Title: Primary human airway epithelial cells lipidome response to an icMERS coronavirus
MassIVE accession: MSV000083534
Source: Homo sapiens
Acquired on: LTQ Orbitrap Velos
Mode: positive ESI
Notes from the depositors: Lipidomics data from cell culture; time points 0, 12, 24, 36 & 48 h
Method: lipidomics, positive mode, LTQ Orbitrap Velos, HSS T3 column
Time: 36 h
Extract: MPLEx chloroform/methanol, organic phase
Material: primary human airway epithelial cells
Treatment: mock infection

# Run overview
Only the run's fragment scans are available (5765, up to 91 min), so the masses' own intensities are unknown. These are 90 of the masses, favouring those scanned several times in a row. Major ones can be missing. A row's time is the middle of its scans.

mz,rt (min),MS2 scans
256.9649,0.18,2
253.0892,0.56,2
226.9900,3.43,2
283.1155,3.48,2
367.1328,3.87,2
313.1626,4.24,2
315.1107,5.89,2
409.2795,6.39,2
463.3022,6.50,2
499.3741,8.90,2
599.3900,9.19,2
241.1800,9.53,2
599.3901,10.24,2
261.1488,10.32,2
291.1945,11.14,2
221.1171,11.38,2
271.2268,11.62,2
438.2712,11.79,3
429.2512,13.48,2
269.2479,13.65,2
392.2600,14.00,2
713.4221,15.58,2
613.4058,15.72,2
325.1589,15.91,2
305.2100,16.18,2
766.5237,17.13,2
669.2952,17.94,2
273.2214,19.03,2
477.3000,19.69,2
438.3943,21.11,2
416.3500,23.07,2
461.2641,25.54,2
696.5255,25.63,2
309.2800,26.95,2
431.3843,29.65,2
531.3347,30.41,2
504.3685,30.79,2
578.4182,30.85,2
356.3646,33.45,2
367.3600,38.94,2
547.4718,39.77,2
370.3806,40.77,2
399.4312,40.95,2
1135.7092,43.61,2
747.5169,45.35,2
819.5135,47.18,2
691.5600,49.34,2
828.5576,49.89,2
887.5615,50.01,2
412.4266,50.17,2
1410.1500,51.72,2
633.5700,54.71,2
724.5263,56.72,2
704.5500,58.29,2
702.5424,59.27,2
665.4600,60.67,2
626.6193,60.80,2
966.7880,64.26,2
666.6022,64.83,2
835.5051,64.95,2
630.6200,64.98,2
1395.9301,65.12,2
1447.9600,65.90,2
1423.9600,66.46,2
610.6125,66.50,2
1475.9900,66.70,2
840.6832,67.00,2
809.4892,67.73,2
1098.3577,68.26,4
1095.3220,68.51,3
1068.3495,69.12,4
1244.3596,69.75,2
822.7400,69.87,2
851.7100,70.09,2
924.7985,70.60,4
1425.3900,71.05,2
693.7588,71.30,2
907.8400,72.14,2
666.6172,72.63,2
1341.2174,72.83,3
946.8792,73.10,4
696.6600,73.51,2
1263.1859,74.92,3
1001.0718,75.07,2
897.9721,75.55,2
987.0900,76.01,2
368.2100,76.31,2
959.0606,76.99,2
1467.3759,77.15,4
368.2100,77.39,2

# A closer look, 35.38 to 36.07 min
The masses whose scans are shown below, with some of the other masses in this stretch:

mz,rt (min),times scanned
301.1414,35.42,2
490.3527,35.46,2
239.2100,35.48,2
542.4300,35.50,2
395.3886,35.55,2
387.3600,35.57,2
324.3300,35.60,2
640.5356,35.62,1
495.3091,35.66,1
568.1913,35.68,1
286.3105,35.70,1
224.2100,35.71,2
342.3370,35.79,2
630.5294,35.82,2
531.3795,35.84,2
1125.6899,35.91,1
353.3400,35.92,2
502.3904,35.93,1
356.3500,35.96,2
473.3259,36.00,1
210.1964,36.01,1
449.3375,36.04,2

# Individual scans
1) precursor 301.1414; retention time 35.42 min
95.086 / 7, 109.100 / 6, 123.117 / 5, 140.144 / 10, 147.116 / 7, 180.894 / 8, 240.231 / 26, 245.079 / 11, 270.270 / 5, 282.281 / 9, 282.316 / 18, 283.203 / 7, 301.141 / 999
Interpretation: Ion formula probably C16H22NaO4+. This spectrum alone may not be enough to confirm it.

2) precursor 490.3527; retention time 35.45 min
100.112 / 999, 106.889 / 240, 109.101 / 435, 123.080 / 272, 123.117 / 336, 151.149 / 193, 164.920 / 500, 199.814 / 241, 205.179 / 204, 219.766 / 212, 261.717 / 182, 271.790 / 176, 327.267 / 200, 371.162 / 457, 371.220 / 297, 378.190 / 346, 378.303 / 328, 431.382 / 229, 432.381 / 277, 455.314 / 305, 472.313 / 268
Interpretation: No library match. Formula: undetermined. Mass differences fit H2O + NH3 to 455.314. By mass alone: 151.149 C11H19+, 123.117 C9H15+, 109.101 C8H13+, 100.112 C6H14N+.

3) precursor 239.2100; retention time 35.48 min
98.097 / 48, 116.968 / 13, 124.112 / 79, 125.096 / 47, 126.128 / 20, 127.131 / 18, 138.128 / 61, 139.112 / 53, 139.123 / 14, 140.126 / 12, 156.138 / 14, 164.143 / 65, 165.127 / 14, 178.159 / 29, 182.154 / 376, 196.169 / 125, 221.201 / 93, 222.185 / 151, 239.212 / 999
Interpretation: Ion formula C14H27N2O+; adduct and structure open. Estimated probability 0.95.
Fragment ions:
  98.097 C6H12N+
  124.112 C8H14N+
  125.096 C8H13O+
  126.128 C8H16N+
  138.128 C9H16N+
  139.112 C9H15O+
  164.143 C11H18N+ (loss of C3H9NO)
  178.159 C12H20N+ (loss of C2H7NO)
  182.154 C11H20NO+ (loss of C3H7N)
  196.169 C12H22NO+ (loss of C2H5N)
  221.201 C14H25N2+ (loss of H2O)
  222.185 C14H24NO+ (loss of NH3)
  239.212 C14H27N2O+ (precursor)

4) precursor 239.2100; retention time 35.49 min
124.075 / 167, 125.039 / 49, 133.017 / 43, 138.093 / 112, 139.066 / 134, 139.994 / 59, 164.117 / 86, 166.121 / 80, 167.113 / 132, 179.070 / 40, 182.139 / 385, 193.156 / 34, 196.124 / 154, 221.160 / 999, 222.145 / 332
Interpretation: Ion formula C14H27N2O+; adduct and structure open. A better scan would help confirm this. Some main peaks are unassigned, so the spectrum may be mixed.

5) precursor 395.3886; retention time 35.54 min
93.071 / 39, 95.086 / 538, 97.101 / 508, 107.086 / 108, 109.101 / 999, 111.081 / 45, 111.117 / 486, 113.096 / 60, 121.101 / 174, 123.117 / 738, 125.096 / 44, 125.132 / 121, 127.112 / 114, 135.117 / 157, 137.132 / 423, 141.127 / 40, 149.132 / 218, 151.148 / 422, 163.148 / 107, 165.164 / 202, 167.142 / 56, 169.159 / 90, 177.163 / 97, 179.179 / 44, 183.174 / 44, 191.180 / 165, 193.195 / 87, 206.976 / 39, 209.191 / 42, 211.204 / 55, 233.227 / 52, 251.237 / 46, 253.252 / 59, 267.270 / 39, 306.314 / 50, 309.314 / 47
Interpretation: Ion C26H51O2+, likely [M+H]+ of C26H50O2; structure open. Estimated probability 0.81.
Fragment ions:
  95.086 C7H11+
  97.101 C7H13+
  107.086 C8H11+
  109.101 C8H13+
  111.081 C7H11O+
  111.117 C8H15+
  113.096 C7H13O+
  121.101 C9H13+
  123.117 C9H15+
  125.096 C8H13O+
  125.132 C9H17+
  127.112 C8H15O+
  135.117 C10H15+
  137.132 C10H17+
  141.127 C9H17O+
  149.132 C11H17+
  151.148 C11H19+
  163.148 C12H19+
  165.164 C12H21+
  167.142 C11H19O+
  169.159 C11H21O+
  177.163 C13H21+
  179.179 C13H23+
  183.174 C12H23O+
  191.180 C14H23+
  193.195 C14H25+
  209.191 C14H25O+
  251.237 C17H31O+
  253.252 C17H33O+
  309.314 C21H41O+ (loss of C5H10O)

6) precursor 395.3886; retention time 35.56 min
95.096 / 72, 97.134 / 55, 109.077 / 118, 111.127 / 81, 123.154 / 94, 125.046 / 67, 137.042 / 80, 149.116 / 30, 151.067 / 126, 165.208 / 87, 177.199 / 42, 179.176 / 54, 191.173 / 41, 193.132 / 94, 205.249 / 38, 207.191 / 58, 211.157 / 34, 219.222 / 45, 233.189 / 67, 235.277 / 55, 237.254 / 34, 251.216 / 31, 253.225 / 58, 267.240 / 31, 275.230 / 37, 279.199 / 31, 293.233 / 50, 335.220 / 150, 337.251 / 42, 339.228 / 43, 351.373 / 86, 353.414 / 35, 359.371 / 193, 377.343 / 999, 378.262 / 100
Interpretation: Ion formula C26H51O2+; adduct and structure open. A better scan would help confirm this. Some main peaks are unassigned, so the spectrum may be mixed.

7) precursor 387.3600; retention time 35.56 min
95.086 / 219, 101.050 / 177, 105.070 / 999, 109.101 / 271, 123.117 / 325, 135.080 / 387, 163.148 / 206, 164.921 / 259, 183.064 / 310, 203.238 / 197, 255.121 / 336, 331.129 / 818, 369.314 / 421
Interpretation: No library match. Formula: undetermined. By mass alone: 163.148 C12H19+, 123.117 C9H15+, 109.101 C8H13+, 105.070 C8H9+, 95.086 C7H11+.

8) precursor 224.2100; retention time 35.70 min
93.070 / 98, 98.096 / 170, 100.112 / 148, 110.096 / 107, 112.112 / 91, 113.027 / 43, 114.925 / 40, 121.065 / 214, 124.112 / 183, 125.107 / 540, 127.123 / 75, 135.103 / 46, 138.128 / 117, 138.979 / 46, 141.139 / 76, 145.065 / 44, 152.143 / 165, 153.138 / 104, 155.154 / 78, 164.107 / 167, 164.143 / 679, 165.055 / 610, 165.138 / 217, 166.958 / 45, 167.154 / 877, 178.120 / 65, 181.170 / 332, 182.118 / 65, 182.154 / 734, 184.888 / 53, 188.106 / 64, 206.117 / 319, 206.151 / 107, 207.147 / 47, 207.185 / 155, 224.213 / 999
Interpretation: Ion C13H26N3+, likely [M+H]+ of C13H25N3; structure open. A better scan would help confirm this. Estimated probability 0.77.
Fragment ions:
  93.070 C7H9+
  98.096 C6H12N+
  100.112 C6H14N+
  110.096 C7H12N+
  112.112 C7H14N+
  124.112 C8H14N+
  125.107 C7H13N2+ (loss of C6H13N)
  127.123 C7H15N2+ (loss of C6H11N)
  138.128 C9H16N+ (loss of C4H10N2)
  141.139 C8H17N2+ (loss of C5H9N)
  152.143 C10H18N+ (loss of C3H8N2)
  153.138 C9H17N2+ (loss of C4H9N)
  155.154 C9H19N2+ (loss of C4H7N)
  164.143 C11H18N+ (loss of C2H8N2)
  165.138 C10H17N2+ (loss of C3H9N)
  167.154 C10H19N2+ (loss of C3H7N)
  181.170 C11H21N2+ (loss of C2H5N)
  207.185 C13H23N2+ (loss of NH3)
  224.213 C13H26N3+ (precursor)

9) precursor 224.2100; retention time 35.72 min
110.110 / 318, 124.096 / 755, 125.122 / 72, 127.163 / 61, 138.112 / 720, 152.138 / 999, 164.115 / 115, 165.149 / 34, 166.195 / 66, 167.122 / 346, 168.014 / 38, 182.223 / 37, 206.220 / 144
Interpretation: Ion formula probably C13H26N3+. A better scan would help confirm this. Some main peaks are unassigned, so the spectrum may be mixed.

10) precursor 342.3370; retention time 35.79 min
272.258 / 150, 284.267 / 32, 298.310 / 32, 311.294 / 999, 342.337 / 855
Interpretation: Ion C21H44NO2+, likely [M+H]+ of C21H43NO2; structure open. Estimated probability 0.95. Likely class: Fatty Acyls.
Fragment ions:
  272.258 C16H34NO2+ (loss of C5H10)
  311.294 C20H39O2+ (loss of CH5N)
  342.337 C21H44NO2+ (precursor)

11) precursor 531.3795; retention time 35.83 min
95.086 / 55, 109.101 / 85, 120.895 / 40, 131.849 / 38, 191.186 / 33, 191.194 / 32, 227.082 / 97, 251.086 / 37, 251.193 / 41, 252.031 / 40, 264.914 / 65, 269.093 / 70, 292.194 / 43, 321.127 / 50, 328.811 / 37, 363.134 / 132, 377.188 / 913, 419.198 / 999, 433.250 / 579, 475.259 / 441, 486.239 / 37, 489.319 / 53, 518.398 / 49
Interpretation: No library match. Formula: undetermined. By mass alone: 109.101 C8H13+, 95.086 C7H11+.

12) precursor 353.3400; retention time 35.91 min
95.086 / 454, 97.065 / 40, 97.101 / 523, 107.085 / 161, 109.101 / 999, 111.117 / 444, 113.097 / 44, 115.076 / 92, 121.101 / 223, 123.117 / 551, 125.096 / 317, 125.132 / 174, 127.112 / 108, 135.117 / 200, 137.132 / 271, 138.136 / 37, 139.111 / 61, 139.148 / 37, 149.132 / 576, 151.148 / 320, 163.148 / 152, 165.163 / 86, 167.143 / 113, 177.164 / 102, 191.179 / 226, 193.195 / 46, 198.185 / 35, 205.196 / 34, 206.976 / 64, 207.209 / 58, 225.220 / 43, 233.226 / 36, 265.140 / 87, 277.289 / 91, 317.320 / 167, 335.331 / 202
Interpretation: Ion C23H45O2+, likely [M+H]+ of C23H44O2; structure open. Estimated probability 0.91.
Fragment ions:
  95.086 C7H11+
  97.065 C6H9O+
  97.101 C7H13+
  107.085 C8H11+
  109.101 C8H13+
  111.117 C8H15+
  113.097 C7H13O+
  115.076 C6H11O2+
  121.101 C9H13+
  123.117 C9H15+
  125.096 C8H13O+
  125.132 C9H17+
  127.112 C8H15O+
  135.117 C10H15+
  137.132 C10H17+
  139.111 C9H15O+
  149.132 C11H17+
  151.148 C11H19+
  163.148 C12H19+
  165.163 C12H21+
  167.143 C11H19O+
  177.164 C13H21+
  191.179 C14H23+
  193.195 C14H25+
  225.220 C15H29O+
  277.289 C20H37+ (loss of C3H8O2)
  317.320 C23H41+ (loss of 2 H2O)
  335.331 C23H43O+ (loss of H2O)

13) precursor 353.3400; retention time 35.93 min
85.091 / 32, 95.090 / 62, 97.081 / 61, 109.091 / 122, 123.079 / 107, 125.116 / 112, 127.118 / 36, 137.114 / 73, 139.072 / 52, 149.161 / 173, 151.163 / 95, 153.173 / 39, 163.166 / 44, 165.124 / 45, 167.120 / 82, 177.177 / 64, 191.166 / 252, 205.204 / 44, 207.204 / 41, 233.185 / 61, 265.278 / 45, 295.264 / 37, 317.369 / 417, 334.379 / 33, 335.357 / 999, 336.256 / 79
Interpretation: Ion formula C23H45O2+; adduct and structure open. A better scan would help confirm this. Some main peaks are unassigned, so the spectrum may be mixed.

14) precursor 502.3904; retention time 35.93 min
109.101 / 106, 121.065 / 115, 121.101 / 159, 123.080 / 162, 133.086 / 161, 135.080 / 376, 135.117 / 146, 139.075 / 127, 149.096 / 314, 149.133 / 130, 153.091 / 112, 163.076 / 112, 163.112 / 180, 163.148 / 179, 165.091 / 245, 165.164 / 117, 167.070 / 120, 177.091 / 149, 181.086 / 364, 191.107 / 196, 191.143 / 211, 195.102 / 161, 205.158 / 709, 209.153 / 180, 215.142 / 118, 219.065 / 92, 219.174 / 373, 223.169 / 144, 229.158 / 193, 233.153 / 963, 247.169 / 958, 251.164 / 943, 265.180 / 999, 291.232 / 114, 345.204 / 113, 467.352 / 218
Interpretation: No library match. Candidate ion formulas, none certain: C31H52NO4+ 0.52. Under C31H52NO4+: fragments: 467.352 C31H47O3+, 345.204 C21H29O4+, 291.232 C19H31O2+, 265.180 C16H25O3+, 251.164 C15H23O3+, 247.169 C16H23O2+, 233.153 C15H21O2+, 229.158 C16H21O+, 223.169 C14H23O2+, 219.174 C15H23O+, 219.065 C12H11O4+, 215.142 C15H19O+, 209.153 C13H21O2+, 205.158 C14H21O+, 195.102 C11H15O3+, 191.143 C13H19O+, 191.107 C12H15O2+, 181.086 C10H13O3+, 177.091 C11H13O2+, 167.070 C9H11O3+, 165.164 C12H21+, 165.091 C10H13O2+, 163.148 C12H19+, 163.112 C11H15O+, 163.076 C10H11O2+, 153.091 C9H13O2+, 149.133 C11H17+, 149.096 C10H13O+, 139.075 C8H11O2+, 135.117 C10H15+, 135.080 C9H11O+, 123.080 C8H11O+, 121.101 C9H13+, 121.065 C8H9O+, 109.101 C8H13+. Mass differences fit H2O + NH3 to 467.352.

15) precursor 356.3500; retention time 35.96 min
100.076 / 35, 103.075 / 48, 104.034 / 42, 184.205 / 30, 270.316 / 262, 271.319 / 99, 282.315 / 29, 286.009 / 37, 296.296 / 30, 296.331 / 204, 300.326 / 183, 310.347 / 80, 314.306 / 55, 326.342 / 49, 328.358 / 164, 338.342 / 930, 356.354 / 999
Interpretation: Ion C22H46NO2+, likely [M+H]+ of C22H45NO2; structure open. Estimated probability 0.97.
Fragment ions:
  103.075 C5H11O2+
  270.316 C18H40N+ (loss of C4H6O2)
  296.331 C20H42N+ (loss of C2H4O2)
  300.326 C19H42NO+ (loss of C3H4O)
  310.347 C21H44N+ (loss of CH2O2)
  314.306 C19H40NO2+ (loss of C3H6)
  326.342 C21H44NO+ (loss of CH2O)
  328.358 C21H46NO+ (loss of CO)
  338.342 C22H44NO+ (loss of H2O)
  356.354 C22H46NO2+ (precursor)

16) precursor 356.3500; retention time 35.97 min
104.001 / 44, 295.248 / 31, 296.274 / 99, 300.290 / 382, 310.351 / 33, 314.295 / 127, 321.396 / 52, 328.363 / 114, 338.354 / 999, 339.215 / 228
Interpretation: Ion formula C22H46NO2+; adduct and structure open. A better scan would help confirm this.

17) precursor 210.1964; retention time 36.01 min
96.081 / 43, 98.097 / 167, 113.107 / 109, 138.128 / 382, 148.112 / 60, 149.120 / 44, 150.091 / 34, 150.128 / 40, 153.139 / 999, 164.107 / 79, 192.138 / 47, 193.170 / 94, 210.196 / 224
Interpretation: Ion C12H24N3+, likely [M+H]+ of C12H23N3; structure open. Estimated probability 0.85.
Fragment ions:
  96.081 C6H10N+
  98.097 C6H12N+
  113.107 C6H13N2+ (loss of C6H11N)
  138.128 C9H16N+ (loss of C3H8N2)
  150.128 C10H16N+ (loss of C2H8N2)
  153.139 C9H17N2+ (loss of C3H7N)
  193.170 C12H21N2+ (loss of NH3)
  210.196 C12H24N3+ (precursor)

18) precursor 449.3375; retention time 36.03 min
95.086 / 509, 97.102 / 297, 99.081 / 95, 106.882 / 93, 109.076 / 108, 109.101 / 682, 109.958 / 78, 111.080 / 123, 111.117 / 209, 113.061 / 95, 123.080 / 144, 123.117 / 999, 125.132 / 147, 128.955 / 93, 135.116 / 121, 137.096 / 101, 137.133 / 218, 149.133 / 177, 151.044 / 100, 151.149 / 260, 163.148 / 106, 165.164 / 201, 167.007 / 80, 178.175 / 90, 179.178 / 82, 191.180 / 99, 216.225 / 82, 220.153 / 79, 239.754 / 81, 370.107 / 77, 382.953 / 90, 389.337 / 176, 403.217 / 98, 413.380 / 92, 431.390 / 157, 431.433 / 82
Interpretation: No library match. Candidate ion formulas, none certain: C26H45N2O4+ 0.66. The first would be C26H44N2O4 as [M+H]+. Under C26H45N2O4+: fragments: 191.180 C14H23+, 165.164 C12H21+, 163.148 C12H19+, 151.149 C11H19+, 149.133 C11H17+, 137.133 C10H17+, 137.096 C9H13O+, 135.116 C10H15+, 125.132 C9H17+, 123.117 C9H15+, 123.080 C8H11O+, 113.061 C6H9O2+, 111.117 C8H15+, 111.080 C7H11O+, 109.101 C8H13+, 109.076 C6H9N2+, 99.081 C6H11O+, 97.102 C7H13+, 95.086 C7H11+.

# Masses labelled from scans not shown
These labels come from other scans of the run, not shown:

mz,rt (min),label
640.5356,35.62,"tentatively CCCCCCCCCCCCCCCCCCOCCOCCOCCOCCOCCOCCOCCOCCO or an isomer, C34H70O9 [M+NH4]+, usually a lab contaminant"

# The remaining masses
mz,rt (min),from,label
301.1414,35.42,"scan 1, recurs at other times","tentatively C16H22NaO4+ (perhaps background, or a peak's tail)"
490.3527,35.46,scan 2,no label
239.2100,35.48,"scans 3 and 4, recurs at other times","C14H27N2O+ (perhaps background, or a peak's tail)"
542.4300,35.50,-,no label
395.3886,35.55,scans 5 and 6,probably C26H50O2 [M+H]+
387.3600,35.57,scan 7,no label
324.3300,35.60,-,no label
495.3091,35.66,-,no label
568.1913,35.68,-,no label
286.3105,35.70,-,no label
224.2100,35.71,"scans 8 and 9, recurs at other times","probably C13H25N3 [M+H]+ (perhaps background, or a peak's tail)"
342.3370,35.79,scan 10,probably C21H43NO2 [M+H]+
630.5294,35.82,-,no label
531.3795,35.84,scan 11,no label
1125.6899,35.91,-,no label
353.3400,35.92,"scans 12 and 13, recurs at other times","probably C23H44O2 [M+H]+ (perhaps background, or a peak's tail)"
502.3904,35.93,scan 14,no label
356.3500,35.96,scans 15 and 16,probably C22H45NO2 [M+H]+
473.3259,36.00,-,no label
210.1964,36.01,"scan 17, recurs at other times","probably C12H23N3 [M+H]+ (perhaps background, or a peak's tail)"
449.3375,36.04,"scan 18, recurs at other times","no label (perhaps background, or a peak's tail)"